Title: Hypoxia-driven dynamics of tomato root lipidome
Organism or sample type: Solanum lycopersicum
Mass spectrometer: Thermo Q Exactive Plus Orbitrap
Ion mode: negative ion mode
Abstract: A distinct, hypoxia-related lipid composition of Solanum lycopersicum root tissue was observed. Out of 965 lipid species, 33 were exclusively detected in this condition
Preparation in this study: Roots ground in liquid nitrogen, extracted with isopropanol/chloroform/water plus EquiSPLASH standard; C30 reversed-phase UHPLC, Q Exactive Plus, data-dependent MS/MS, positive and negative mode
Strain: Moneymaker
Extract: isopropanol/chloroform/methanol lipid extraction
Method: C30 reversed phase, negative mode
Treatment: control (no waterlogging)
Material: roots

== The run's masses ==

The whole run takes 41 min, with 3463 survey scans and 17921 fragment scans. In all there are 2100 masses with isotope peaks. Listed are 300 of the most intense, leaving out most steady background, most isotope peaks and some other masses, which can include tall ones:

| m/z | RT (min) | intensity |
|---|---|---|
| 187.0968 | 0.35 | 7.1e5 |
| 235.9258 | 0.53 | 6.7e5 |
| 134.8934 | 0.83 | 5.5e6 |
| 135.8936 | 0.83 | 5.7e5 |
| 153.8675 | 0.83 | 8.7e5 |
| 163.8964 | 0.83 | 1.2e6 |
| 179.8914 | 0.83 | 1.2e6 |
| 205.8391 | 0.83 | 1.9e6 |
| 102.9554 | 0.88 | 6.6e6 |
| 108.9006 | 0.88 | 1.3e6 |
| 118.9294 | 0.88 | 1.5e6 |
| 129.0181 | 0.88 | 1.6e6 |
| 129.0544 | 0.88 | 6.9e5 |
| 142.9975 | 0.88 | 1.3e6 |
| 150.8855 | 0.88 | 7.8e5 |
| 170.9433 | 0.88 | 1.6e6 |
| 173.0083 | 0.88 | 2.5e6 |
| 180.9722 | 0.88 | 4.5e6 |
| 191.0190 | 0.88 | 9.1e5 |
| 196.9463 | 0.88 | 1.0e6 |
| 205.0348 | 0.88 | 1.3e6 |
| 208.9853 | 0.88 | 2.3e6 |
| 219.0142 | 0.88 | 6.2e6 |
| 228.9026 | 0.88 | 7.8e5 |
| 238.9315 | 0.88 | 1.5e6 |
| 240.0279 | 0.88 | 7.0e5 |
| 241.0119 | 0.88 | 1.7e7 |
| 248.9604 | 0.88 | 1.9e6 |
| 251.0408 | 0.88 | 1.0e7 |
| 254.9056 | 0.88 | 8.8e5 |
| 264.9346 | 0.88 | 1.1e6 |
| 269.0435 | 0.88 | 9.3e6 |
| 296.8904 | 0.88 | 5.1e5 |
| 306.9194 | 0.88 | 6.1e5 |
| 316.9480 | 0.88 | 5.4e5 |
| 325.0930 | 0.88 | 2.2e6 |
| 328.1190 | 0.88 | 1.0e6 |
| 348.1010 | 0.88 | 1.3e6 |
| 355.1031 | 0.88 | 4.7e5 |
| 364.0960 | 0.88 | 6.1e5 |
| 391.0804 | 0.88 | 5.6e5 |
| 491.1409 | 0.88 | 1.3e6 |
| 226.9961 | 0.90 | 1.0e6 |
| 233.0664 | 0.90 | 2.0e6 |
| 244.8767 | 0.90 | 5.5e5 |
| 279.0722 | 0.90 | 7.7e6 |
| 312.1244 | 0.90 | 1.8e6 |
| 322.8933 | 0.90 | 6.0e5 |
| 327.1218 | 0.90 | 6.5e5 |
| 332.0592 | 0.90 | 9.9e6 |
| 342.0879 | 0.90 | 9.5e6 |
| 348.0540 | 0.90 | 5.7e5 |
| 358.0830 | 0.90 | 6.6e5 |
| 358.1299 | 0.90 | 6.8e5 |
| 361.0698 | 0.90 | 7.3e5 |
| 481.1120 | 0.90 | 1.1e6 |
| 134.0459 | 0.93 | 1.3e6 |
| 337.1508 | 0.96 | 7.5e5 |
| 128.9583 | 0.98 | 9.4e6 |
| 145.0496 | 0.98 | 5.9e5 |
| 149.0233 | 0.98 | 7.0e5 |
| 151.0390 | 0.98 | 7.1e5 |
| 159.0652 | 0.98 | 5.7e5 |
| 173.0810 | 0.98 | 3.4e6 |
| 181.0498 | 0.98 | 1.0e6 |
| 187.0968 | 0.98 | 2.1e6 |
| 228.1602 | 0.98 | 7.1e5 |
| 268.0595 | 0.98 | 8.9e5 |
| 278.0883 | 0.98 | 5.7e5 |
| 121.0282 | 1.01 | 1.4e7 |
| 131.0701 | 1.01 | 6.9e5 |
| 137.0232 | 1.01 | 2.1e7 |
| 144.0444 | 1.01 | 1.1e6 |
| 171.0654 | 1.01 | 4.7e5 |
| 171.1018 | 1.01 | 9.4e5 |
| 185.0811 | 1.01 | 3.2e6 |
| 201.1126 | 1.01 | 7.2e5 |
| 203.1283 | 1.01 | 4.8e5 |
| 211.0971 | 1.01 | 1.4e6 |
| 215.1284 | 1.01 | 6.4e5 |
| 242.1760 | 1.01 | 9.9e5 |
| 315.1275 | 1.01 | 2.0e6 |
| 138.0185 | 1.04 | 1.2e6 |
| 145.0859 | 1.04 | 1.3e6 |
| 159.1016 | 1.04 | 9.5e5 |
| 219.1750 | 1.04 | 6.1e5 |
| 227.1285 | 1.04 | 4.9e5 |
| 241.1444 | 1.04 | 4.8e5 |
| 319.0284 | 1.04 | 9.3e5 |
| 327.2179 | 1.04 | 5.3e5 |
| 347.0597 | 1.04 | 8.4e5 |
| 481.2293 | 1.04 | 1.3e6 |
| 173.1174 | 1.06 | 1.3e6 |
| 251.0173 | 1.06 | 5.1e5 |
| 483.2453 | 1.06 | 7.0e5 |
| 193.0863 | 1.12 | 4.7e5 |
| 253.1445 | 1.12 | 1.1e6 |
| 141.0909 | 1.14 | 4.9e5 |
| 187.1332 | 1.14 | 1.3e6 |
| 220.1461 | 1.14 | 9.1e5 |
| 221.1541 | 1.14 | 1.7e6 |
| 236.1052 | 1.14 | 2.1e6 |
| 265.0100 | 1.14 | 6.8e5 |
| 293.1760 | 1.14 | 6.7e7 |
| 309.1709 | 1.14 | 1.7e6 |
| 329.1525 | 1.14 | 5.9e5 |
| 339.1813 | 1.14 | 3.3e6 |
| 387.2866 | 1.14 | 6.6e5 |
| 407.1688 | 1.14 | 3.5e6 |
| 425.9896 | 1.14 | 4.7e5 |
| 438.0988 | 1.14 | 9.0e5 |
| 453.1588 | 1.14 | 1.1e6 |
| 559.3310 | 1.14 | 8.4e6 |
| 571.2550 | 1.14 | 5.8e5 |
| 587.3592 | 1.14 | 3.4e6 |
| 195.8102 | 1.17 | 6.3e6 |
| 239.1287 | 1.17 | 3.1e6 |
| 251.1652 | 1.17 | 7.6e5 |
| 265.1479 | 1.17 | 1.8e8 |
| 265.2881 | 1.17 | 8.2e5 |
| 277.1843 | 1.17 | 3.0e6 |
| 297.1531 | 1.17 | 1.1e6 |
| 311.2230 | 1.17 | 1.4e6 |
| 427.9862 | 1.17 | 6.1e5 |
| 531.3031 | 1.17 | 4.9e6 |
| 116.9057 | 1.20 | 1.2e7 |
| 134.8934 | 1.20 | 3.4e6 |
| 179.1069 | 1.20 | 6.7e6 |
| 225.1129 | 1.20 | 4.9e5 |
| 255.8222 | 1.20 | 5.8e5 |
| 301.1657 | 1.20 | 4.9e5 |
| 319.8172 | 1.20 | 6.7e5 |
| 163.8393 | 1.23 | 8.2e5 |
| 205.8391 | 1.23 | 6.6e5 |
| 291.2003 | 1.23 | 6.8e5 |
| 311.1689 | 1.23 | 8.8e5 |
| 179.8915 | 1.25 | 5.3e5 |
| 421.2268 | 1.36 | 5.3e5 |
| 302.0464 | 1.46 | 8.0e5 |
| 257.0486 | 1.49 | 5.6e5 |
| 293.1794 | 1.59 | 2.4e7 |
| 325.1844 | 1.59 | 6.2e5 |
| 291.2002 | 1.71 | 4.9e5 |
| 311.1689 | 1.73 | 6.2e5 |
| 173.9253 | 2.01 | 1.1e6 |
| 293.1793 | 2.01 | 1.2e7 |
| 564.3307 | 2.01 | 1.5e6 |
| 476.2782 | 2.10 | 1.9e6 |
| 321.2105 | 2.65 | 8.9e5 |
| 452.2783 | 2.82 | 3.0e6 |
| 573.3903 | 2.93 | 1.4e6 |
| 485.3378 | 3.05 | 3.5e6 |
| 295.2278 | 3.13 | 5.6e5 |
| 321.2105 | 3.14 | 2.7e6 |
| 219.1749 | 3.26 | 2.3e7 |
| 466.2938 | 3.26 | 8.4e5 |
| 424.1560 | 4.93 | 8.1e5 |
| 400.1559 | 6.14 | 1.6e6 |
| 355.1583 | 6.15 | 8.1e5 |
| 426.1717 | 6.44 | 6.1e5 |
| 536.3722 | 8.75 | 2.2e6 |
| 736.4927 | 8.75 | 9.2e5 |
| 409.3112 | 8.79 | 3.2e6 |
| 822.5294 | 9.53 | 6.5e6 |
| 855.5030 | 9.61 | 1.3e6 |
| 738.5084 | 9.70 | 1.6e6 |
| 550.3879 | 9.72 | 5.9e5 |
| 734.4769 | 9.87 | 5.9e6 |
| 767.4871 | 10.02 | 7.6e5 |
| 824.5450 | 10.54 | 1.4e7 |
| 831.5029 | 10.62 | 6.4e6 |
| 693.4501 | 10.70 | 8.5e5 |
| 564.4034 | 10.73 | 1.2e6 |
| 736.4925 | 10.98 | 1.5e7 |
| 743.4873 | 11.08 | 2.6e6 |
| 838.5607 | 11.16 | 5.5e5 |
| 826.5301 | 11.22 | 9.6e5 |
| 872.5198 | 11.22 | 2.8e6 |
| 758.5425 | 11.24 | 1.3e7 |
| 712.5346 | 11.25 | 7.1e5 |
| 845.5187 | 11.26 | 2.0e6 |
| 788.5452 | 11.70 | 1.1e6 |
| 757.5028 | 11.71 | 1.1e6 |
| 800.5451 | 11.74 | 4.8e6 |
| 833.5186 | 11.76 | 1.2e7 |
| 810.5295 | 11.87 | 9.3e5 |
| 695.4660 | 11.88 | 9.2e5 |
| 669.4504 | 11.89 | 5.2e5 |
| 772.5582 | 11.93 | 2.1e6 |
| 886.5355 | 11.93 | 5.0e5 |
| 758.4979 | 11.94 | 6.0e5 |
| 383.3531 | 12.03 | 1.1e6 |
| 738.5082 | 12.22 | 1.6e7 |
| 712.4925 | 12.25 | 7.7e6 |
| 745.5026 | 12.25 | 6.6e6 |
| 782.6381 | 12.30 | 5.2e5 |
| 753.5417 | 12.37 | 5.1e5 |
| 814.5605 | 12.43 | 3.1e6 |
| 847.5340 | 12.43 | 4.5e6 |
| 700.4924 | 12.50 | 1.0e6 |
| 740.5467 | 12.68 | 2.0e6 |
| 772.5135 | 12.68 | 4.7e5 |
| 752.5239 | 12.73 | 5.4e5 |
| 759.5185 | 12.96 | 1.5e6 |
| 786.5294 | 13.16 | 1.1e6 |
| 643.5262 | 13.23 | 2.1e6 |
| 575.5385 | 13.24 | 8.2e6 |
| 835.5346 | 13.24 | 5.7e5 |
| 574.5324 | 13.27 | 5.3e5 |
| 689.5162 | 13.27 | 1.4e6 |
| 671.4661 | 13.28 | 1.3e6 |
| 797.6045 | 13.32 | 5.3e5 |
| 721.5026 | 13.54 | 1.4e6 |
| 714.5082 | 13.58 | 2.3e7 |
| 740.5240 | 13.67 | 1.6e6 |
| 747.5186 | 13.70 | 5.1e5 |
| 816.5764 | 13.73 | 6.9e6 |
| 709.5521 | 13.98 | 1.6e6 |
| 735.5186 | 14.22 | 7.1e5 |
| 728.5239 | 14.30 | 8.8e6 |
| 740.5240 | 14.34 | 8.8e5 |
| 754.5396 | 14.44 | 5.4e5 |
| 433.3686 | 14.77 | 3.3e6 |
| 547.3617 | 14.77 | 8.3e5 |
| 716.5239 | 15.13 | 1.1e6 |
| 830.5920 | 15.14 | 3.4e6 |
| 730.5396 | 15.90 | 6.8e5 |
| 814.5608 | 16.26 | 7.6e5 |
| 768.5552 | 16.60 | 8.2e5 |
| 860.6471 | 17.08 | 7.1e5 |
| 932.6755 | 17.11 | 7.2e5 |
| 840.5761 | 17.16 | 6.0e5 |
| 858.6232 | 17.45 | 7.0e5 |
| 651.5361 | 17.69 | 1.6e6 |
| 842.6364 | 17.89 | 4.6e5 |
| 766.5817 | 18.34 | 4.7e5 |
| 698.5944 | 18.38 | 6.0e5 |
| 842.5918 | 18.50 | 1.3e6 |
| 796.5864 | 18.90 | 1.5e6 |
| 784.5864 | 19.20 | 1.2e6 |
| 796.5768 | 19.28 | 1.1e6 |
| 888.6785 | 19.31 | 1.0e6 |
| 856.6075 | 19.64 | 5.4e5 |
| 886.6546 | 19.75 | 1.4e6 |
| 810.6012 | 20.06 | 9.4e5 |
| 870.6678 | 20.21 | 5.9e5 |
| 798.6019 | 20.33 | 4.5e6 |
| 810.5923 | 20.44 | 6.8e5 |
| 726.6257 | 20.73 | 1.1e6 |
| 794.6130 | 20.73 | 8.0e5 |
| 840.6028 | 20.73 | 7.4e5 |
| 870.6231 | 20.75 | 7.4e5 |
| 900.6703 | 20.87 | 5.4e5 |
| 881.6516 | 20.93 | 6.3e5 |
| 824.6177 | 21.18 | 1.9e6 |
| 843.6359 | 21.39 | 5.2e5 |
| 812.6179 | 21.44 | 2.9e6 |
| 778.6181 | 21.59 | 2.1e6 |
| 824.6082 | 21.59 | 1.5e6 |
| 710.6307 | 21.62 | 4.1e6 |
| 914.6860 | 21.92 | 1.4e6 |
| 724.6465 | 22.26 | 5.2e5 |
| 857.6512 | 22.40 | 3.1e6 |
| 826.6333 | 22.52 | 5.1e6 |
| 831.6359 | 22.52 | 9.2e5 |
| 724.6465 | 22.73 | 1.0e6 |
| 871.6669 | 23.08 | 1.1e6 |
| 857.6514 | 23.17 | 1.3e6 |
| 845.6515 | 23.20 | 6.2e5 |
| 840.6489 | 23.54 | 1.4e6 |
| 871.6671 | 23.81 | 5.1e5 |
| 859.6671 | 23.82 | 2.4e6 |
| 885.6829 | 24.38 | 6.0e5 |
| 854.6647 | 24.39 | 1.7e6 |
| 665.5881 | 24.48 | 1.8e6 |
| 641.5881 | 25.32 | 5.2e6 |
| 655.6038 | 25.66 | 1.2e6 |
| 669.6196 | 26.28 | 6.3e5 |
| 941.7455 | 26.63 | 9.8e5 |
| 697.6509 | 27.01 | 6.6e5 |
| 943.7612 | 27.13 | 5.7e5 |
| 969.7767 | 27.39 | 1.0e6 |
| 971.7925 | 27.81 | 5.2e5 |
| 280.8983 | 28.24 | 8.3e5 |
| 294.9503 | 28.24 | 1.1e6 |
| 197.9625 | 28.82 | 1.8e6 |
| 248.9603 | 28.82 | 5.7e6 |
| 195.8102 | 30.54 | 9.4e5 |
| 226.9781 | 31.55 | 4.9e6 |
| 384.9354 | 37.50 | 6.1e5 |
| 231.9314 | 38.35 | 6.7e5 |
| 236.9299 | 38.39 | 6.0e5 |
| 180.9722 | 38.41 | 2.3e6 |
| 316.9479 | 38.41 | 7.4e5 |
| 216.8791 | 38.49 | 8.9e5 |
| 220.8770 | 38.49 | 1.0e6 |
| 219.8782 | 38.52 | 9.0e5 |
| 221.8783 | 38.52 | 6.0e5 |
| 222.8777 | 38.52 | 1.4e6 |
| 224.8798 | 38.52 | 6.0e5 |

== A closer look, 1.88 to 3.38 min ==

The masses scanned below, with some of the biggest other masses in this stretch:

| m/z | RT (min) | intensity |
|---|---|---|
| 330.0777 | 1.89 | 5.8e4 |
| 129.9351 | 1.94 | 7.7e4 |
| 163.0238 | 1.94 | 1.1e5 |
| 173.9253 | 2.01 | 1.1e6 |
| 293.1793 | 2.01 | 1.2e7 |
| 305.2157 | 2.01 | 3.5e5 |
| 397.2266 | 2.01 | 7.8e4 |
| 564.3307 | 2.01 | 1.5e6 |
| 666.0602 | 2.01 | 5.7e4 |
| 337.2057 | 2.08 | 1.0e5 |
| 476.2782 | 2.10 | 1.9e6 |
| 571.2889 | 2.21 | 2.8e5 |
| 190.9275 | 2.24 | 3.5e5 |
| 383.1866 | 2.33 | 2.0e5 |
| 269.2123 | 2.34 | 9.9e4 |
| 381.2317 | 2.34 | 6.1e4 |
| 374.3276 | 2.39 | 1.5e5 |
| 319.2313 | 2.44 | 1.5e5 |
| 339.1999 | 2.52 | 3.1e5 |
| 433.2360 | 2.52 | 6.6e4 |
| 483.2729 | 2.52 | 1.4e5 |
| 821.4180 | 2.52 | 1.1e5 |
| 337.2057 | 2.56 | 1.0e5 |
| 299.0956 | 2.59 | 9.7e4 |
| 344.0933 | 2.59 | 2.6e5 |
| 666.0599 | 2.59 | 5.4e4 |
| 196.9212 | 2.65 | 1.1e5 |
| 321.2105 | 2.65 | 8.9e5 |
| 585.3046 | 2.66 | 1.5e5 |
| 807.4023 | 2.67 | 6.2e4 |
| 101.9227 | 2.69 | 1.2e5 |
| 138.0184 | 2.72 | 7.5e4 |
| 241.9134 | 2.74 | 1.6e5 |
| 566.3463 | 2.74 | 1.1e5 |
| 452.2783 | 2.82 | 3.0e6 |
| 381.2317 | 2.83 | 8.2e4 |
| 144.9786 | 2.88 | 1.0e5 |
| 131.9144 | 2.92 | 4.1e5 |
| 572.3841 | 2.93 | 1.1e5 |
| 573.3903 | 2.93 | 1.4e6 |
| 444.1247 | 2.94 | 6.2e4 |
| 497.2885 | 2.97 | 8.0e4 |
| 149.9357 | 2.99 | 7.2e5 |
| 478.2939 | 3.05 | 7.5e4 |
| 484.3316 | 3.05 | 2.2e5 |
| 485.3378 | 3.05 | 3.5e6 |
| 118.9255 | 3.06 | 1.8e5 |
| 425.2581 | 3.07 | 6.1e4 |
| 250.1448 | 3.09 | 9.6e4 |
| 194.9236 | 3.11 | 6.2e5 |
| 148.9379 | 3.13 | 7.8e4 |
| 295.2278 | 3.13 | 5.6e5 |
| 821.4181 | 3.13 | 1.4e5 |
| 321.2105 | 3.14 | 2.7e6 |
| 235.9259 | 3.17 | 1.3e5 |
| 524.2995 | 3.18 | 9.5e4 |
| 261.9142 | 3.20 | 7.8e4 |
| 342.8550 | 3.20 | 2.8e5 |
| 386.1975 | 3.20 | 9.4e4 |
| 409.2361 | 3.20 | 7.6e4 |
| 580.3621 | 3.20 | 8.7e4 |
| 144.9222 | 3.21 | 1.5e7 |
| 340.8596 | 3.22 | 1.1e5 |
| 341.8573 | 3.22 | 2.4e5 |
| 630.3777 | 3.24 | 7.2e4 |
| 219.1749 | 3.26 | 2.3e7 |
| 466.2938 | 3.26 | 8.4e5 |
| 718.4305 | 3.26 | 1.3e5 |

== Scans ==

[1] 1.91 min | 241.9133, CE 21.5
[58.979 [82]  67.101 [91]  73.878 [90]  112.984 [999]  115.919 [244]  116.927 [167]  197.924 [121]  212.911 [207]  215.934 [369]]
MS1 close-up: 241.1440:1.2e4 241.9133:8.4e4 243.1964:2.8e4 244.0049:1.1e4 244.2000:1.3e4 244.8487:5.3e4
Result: Likely inorganic or metal-containing ion. Estimated probability 0.80.

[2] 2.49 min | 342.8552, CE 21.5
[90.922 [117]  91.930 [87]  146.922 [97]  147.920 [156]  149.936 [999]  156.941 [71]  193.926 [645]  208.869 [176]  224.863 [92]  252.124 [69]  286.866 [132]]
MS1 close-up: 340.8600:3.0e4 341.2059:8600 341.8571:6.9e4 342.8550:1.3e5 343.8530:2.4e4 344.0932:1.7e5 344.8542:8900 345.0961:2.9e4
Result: Likely inorganic or metal-containing ion. Estimated probability 0.80.

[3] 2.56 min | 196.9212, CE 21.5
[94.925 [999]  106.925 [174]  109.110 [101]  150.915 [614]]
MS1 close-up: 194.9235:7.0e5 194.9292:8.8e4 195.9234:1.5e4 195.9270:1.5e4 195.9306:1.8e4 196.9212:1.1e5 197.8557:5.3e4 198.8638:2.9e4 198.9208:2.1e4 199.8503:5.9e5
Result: Likely inorganic or metal-containing ion. This scan alone may not settle the call. Estimated probability 0.78.

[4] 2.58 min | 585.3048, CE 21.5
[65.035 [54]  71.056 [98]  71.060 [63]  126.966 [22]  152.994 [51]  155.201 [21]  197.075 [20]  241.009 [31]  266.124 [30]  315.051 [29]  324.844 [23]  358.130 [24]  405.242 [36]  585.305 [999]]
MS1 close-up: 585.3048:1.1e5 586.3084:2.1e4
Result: Ion formula C26H50O12P-; adduct and structure open. This scan alone may not settle the call.

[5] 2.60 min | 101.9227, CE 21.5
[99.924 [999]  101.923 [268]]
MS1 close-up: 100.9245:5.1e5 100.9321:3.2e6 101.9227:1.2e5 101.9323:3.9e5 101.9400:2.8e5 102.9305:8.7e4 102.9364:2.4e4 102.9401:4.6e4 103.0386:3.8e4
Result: Likely inorganic or metal-containing ion. This scan alone may not settle the call. Estimated probability 0.78. The spectrum may be mixed.

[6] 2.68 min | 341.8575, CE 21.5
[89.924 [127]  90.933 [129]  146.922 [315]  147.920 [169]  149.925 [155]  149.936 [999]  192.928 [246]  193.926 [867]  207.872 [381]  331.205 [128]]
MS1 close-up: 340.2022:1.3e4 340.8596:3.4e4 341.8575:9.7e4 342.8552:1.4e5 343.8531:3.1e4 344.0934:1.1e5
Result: Likely inorganic or metal-containing ion. Estimated probability 0.80.

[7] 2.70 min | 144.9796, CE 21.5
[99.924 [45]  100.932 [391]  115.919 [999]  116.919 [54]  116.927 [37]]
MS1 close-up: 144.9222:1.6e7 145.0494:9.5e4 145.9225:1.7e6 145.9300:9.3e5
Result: Likely inorganic or metal-containing ion. Estimated probability 0.80. The spectrum may be mixed.

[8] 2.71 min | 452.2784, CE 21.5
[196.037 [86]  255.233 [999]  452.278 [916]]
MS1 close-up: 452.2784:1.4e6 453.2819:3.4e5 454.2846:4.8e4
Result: Probably LPE 16:0, C21H44NO7P, as [M-H]-. Estimated probability 0.78.
Fragment ions:
  452.278 C21H43NO7P- precursor
  255.233 C16H31O2- loss of C5H12NO5P
  196.037 C5H11NO5P-

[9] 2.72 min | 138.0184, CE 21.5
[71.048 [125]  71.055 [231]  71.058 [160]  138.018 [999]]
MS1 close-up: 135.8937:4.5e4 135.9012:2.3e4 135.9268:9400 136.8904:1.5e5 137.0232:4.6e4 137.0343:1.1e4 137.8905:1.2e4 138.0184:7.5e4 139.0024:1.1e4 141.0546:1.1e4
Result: Likely inorganic or metal-containing ion. This scan alone may not settle the call. Estimated probability 0.78.

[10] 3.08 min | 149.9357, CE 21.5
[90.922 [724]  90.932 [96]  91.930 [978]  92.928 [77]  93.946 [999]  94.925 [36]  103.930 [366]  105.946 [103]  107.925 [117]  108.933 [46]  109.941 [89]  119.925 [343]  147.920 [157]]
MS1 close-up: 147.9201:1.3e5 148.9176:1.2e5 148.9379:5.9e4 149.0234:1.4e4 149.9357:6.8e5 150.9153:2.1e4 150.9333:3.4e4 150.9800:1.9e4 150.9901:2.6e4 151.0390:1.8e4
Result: Likely inorganic or metal-containing ion. Estimated probability 0.80.

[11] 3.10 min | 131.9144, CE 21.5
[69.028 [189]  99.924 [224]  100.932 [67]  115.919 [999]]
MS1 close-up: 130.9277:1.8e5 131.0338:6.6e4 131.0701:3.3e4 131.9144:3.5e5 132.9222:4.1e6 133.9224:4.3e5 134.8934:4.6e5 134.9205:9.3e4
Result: Likely inorganic or metal-containing ion. This scan alone may not settle the call. Estimated probability 0.78.

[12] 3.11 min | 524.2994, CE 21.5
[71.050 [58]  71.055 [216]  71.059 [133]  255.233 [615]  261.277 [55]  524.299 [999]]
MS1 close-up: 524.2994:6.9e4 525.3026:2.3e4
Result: Ion formula C24H47NO9P-; adduct and structure open. Estimated probability 0.93. Likely class: Glycerophospholipids. This scan alone may not settle the call.
Fragment ions:
  524.299 C24H47NO9P- precursor
  255.233 C16H31O2-
  71.050 C4H7O-

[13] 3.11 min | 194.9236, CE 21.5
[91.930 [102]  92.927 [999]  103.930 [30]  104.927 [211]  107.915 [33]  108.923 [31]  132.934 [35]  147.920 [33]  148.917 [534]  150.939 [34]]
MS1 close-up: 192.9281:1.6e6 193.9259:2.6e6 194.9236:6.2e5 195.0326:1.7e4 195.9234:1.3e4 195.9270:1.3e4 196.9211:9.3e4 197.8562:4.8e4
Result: Likely inorganic or metal-containing ion. Estimated probability 0.80.

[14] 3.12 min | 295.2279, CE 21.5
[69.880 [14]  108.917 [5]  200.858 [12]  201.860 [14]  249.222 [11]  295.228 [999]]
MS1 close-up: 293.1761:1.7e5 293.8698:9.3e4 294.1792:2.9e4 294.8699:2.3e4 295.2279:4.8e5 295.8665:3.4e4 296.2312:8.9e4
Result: Ion formula probably C18H31O3-.

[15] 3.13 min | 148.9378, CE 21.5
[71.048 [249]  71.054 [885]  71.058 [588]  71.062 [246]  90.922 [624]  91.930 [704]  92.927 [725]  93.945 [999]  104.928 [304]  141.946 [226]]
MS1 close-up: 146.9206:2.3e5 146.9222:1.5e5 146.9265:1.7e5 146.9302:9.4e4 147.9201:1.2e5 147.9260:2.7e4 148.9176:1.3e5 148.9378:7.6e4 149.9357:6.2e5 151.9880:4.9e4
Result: Likely inorganic or metal-containing ion. Estimated probability 0.80. The spectrum may be mixed.

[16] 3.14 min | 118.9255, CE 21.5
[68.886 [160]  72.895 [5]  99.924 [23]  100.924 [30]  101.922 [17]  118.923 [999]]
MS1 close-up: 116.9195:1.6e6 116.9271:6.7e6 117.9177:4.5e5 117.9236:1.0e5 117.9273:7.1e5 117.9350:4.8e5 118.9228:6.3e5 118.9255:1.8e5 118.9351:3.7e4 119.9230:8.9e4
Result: Likely inorganic or metal-containing ion. This scan alone may not settle the call. Estimated probability 0.78.

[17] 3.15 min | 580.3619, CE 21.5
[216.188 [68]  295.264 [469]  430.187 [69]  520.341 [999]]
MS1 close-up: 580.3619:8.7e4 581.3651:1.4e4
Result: Ion formula C28H55NO9P-; adduct and structure open. Estimated probability 0.96.
Fragment ions:
  520.341 C26H51NO7P- loss of C2H4O2
  295.264 C19H35O2-

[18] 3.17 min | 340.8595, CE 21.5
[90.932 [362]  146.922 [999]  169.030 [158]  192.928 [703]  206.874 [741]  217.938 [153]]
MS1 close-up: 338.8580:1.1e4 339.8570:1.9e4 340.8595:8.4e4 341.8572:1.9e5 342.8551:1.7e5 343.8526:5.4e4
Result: Likely inorganic or metal-containing ion. Estimated probability 0.80.

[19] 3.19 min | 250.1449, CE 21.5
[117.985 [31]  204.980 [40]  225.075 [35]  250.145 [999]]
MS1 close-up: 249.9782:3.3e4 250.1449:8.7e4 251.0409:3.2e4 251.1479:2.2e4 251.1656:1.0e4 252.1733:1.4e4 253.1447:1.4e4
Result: Likely inorganic or metal-containing ion. This scan alone may not settle the call. Estimated probability 0.78.

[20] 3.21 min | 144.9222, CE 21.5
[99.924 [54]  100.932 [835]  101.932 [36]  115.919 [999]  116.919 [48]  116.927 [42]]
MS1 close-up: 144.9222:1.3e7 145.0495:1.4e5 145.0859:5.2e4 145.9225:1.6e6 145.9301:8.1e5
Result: Likely inorganic or metal-containing ion. Estimated probability 0.80.

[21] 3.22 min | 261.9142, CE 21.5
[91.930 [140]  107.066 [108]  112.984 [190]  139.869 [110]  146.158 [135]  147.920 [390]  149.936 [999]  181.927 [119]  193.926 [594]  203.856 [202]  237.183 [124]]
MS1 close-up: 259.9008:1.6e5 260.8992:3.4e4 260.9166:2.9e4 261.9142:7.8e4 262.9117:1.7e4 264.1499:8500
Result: Likely inorganic or metal-containing ion. Estimated probability 0.80.

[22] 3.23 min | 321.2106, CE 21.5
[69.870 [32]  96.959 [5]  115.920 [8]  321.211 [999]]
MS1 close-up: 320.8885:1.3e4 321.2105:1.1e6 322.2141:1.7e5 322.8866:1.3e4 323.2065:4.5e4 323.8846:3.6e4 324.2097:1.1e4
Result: Ion formula probably C16H33O4S-. This scan alone may not settle the call.

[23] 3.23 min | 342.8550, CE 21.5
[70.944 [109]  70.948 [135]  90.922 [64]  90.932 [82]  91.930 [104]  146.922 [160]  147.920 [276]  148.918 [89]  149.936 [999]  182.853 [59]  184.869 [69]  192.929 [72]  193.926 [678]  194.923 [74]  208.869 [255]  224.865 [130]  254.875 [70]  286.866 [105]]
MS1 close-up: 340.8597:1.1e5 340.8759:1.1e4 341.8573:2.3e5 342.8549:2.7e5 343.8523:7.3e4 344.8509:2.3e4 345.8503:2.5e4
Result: Likely inorganic or metal-containing ion. Estimated probability 0.80.

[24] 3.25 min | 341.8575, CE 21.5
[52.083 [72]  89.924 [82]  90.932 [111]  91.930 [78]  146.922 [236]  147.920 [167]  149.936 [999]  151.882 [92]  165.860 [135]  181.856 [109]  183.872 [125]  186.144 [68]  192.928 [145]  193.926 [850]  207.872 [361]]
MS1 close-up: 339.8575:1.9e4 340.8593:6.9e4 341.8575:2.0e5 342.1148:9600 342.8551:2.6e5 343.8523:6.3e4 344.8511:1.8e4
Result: Likely inorganic or metal-containing ion. Estimated probability 0.80.

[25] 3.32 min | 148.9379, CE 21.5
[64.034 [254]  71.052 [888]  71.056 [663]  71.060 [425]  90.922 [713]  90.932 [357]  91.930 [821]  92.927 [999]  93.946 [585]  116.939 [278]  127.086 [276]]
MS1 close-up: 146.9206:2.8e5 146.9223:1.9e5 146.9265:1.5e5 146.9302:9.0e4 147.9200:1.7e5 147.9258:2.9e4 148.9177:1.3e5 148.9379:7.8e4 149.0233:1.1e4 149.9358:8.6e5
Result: Likely inorganic or metal-containing ion. Estimated probability 0.80. The spectrum may be mixed.

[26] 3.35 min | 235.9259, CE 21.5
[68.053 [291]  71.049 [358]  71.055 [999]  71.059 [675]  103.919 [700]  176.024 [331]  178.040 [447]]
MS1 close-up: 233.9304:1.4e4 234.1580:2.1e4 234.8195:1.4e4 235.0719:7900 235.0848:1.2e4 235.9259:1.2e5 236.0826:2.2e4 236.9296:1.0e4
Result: Likely inorganic or metal-containing ion. This scan alone may not settle the call. Estimated probability 0.78.

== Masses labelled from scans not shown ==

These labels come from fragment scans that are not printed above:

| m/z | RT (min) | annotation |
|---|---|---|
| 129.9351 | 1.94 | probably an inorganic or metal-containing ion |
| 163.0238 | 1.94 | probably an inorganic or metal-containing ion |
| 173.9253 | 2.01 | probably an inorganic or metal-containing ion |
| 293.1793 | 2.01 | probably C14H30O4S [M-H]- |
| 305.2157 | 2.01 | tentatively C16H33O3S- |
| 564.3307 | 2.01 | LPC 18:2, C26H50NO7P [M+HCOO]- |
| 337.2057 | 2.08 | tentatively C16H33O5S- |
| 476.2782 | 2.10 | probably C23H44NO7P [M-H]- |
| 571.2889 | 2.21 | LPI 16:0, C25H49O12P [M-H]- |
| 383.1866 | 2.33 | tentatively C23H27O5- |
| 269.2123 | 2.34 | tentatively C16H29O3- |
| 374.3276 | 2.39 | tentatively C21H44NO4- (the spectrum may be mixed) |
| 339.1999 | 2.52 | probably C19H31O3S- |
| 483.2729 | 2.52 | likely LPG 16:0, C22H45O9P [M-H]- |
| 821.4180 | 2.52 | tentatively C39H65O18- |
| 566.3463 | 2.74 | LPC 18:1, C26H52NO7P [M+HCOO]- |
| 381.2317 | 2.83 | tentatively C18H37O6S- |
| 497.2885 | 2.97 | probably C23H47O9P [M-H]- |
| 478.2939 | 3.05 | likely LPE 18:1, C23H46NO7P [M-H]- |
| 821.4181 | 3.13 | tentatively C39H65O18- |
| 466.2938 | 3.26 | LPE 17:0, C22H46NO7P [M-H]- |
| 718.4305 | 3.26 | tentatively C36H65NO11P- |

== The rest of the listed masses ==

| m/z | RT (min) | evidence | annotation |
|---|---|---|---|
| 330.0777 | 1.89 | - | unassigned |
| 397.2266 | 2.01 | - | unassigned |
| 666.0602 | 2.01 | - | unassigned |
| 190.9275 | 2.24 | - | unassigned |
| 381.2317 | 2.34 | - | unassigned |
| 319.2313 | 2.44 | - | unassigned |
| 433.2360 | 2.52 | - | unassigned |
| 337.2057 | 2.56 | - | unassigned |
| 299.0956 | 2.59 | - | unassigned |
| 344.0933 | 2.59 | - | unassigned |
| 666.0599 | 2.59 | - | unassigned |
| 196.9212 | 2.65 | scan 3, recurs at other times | probably an inorganic or metal-containing ion (perhaps background, or a peak's tail) |
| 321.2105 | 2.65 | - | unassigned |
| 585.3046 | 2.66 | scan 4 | probably C26H50O12P- |
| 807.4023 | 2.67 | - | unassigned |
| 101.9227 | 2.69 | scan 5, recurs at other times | probably an inorganic or metal-containing ion (perhaps background, or a peak's tail) |
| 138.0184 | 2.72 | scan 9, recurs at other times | probably an inorganic or metal-containing ion (perhaps background, or a peak's tail) |
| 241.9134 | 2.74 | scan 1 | probably an inorganic or metal-containing ion |
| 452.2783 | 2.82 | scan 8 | likely LPE 16:0, C21H44NO7P [M-H]- |
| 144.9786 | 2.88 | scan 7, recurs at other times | probably an inorganic or metal-containing ion (perhaps background, or a peak's tail) |
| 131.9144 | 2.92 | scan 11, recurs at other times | probably an inorganic or metal-containing ion (perhaps background, or a peak's tail) |
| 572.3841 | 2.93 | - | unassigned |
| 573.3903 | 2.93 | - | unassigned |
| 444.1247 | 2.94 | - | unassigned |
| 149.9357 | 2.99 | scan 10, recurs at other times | probably an inorganic or metal-containing ion (perhaps background, or a peak's tail) |
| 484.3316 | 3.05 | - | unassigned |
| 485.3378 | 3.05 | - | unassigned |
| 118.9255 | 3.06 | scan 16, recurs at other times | probably an inorganic or metal-containing ion (perhaps background, or a peak's tail) |
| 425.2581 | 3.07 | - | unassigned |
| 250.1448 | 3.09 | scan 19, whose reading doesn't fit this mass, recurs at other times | unassigned (perhaps background, or a peak's tail) |
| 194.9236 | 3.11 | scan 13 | probably an inorganic or metal-containing ion |
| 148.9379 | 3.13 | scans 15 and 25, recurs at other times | probably an inorganic or metal-containing ion (perhaps background, or a peak's tail) |
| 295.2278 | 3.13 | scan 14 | tentatively C18H31O3- |
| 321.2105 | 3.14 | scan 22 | tentatively C16H33O4S- |
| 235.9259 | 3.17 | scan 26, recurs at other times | probably an inorganic or metal-containing ion (perhaps background, or a peak's tail) |
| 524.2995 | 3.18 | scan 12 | probably C24H47NO9P- |
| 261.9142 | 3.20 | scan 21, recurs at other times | probably an inorganic or metal-containing ion (perhaps background, or a peak's tail) |
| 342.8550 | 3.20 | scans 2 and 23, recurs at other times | probably an inorganic or metal-containing ion (perhaps background, or a peak's tail) |
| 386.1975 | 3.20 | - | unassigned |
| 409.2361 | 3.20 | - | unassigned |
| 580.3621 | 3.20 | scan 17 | C28H55NO9P- |
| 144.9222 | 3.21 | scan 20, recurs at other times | probably an inorganic or metal-containing ion (perhaps background, or a peak's tail) |
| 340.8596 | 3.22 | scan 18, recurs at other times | probably an inorganic or metal-containing ion (perhaps background, or a peak's tail) |
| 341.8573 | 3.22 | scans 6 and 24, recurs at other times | probably an inorganic or metal-containing ion (perhaps background, or a peak's tail) |
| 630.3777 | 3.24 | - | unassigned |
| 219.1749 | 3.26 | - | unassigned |